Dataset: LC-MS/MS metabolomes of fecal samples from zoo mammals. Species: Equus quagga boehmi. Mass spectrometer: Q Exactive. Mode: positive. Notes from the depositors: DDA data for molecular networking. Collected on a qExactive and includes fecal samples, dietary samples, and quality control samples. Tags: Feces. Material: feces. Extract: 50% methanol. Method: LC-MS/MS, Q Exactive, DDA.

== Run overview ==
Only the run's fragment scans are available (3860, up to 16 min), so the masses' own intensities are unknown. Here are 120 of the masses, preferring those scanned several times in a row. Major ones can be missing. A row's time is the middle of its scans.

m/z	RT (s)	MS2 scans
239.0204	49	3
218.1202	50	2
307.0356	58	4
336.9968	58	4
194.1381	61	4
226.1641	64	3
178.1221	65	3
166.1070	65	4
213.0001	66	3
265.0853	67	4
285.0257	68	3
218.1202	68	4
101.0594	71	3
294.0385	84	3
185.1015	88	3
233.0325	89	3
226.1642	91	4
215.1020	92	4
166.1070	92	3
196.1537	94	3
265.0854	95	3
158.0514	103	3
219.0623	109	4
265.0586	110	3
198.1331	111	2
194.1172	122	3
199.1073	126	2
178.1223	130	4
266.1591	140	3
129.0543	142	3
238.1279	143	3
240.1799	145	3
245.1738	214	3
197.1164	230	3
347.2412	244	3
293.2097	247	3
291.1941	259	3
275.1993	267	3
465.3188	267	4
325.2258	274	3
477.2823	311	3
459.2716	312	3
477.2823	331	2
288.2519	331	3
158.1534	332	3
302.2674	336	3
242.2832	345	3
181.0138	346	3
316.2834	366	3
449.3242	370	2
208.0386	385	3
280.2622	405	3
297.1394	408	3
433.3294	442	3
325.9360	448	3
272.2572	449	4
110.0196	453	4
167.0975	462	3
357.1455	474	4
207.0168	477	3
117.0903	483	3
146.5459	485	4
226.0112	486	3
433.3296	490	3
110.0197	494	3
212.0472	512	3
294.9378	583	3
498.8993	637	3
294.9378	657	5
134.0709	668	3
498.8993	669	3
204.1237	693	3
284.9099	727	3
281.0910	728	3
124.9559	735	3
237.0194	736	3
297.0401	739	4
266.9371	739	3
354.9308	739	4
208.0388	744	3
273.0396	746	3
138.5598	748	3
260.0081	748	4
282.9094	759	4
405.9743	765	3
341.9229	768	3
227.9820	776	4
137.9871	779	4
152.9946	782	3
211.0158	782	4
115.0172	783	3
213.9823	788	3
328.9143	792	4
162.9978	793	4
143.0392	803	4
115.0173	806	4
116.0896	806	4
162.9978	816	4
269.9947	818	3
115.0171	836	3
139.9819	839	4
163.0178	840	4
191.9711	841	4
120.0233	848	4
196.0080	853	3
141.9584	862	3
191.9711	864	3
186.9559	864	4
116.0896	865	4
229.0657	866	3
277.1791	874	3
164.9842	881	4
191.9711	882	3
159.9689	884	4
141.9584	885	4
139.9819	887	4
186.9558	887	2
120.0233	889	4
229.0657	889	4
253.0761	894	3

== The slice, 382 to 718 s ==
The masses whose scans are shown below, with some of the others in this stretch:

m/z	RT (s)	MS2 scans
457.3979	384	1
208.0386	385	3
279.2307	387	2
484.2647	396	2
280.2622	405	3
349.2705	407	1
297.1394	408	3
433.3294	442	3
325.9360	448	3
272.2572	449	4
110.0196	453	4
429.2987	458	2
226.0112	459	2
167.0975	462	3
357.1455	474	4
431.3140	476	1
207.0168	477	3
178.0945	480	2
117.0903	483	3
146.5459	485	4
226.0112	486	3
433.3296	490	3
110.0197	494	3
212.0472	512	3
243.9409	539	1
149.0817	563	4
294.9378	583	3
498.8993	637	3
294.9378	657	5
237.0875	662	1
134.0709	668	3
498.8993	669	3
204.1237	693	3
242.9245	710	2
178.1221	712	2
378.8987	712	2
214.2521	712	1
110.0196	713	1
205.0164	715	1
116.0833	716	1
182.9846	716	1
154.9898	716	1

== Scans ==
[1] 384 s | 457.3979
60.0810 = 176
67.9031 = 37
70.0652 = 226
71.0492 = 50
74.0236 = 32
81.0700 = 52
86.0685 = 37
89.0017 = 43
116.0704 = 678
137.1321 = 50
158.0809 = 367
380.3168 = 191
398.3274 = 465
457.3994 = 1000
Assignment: Ranked ion formulas (unconfirmed): C26H53N2O4+ 0.79. Top candidate: [M+H]+ of C26H52N2O4. Under C26H53N2O4+: assigned ions: 398.3274 C23H44NO4+, 380.3168 C23H42NO3+, 158.0809 C7H12NO3+, 137.1321 C10H17+, 116.0704 C5H10NO2+, 81.0700 C6H9+, 74.0236 C2H4NO2+, 71.0492 C4H7O+, 70.0652 C4H8N+, 60.0810 C3H10N+.

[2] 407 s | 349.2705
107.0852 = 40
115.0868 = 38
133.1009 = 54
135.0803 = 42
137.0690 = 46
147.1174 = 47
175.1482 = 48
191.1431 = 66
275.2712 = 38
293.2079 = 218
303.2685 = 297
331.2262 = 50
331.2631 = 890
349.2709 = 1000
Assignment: Low-mass fragments fit 147.1174 C11H15+, 133.1009 C10H13+.

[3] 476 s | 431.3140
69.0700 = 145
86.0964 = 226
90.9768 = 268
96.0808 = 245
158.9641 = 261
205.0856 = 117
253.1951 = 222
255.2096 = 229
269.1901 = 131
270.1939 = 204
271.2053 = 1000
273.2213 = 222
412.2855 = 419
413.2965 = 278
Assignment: Low-mass fragments fit 96.0808 C6H10N+, 86.0964 C5H12N+, 69.0700 C5H9+.

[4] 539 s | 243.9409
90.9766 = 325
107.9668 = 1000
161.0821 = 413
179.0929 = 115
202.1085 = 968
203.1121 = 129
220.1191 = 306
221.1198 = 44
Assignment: Likely salt cluster ion: C2H2NO7Na4+. (p = 0.96)

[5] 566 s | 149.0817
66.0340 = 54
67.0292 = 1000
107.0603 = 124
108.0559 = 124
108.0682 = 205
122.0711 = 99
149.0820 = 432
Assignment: Likely formula C7H8N4 ([M+H]+, ion C7H9N4+). (p = 0.87).
Fragment ions:
66.0340 C4H4N+ (loss of C3H5N3)
67.0292 C3H3N2+ (loss of C4H6N2)
107.0603 C6H7N2+ (loss of CH2N2)
108.0559 C5H6N3+ (loss of C2H3N)
108.0682 C6H8N2+•
122.0711 C6H8N3+ (loss of HCN)
149.0820 C7H9N4+ (precursor)
Chance of each structure for C7H8N4 [M+H]+:
(2,6-dimethylpyrimidin-4-yl)cyanamide, Cc1cc(NC#N)nc(C)n1 (0.15)
5,7-dimethyl-[1,2,4]triazolo[1,5-a]pyrimidine, Cc1cc(C)n2ncnc2n1 (0.10)
5,7-dimethyl-[1,2,4]triazolo[4,3-c]pyrimidine, Cc1cc2nncn2c(C)n1 (0.05)
5,7-Dimethyl-[1,2,4]triazolo[4,3-a]pyrimidine, Cc1cc(C)n2cnnc2n1 (0.03)
other (0.67)

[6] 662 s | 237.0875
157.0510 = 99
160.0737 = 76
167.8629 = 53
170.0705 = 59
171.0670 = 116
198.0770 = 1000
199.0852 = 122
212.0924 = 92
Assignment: Ranked ion formulas (unconfirmed): C12H9N6+ 0.74. Under C12H9N6+: fragment formulas: 198.0770 C10H8N5+, 171.0670 C9H7N4+, 170.0705 C10H8N3+, 157.0510 C8H5N4+.

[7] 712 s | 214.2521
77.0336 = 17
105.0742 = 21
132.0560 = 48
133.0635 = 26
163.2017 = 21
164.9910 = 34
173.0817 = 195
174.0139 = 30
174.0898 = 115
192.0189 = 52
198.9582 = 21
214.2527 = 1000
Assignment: Tentative composition C14H32N+.

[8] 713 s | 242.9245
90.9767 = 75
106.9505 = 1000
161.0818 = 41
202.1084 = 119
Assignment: Likely salt cluster ion: C3HO4F3Na2K+. (p = 0.97)

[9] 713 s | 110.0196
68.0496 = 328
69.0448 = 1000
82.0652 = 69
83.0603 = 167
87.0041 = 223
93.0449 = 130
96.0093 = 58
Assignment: Reads as inorganic or metal-containing ion. This scan alone may not settle the call. (p = 0.90)

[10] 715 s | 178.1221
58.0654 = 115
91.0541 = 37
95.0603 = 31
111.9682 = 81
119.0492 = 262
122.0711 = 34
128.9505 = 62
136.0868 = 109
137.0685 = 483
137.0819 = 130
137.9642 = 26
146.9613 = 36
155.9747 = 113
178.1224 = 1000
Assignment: Tentative composition C11H16NO+.

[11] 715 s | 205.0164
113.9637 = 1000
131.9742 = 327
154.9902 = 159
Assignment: Reads as inorganic or metal-containing ion. (p = 0.80)

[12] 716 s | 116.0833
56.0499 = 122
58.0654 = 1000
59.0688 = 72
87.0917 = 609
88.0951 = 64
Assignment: Low-mass fragments fit 58.0654 C3H8N+, 56.0499 C3H6N+.

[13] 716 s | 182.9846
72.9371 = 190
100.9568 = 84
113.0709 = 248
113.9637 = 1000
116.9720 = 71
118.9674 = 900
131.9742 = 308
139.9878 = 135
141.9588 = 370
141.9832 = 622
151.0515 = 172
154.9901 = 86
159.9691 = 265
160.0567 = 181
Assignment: Reads as inorganic or metal-containing ion. (p = 0.80)

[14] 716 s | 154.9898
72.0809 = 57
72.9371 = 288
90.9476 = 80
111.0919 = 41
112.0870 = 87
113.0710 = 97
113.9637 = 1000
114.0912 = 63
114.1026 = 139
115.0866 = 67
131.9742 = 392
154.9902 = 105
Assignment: Likely iron adduct ion: FeC4H7N2O+. (p = 0.91)

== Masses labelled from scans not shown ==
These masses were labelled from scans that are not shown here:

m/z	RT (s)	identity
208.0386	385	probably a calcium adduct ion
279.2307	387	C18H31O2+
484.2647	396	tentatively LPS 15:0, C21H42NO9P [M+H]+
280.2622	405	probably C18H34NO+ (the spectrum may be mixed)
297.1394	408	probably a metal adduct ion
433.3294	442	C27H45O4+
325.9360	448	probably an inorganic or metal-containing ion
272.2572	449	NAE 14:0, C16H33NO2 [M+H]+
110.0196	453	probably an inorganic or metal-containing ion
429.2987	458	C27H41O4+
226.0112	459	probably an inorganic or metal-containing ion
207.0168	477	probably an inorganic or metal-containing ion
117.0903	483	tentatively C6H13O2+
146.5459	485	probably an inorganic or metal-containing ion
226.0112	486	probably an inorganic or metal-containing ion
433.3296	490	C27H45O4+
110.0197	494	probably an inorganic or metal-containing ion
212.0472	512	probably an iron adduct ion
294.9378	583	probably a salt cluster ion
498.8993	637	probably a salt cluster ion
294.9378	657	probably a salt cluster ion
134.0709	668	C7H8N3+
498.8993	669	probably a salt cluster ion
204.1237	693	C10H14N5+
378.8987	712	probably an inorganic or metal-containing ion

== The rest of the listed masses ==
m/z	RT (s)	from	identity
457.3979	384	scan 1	unlabelled
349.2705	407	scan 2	unlabelled
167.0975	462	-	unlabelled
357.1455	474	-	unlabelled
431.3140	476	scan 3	unlabelled
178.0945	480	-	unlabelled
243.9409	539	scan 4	probably a salt cluster ion
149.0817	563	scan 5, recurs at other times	probably C7H8N4 [M+H]+ (perhaps background, or a peak's tail)
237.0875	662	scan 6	unlabelled
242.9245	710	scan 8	probably a salt cluster ion
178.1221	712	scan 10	tentatively C11H16NO+
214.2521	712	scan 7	tentatively C14H32N+
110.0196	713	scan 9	probably an inorganic or metal-containing ion
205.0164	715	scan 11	probably an inorganic or metal-containing ion
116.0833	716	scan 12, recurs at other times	unlabelled (perhaps background, or a peak's tail)
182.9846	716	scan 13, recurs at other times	probably an inorganic or metal-containing ion (perhaps background, or a peak's tail)
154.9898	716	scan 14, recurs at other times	probably an iron adduct ion (perhaps background, or a peak's tail)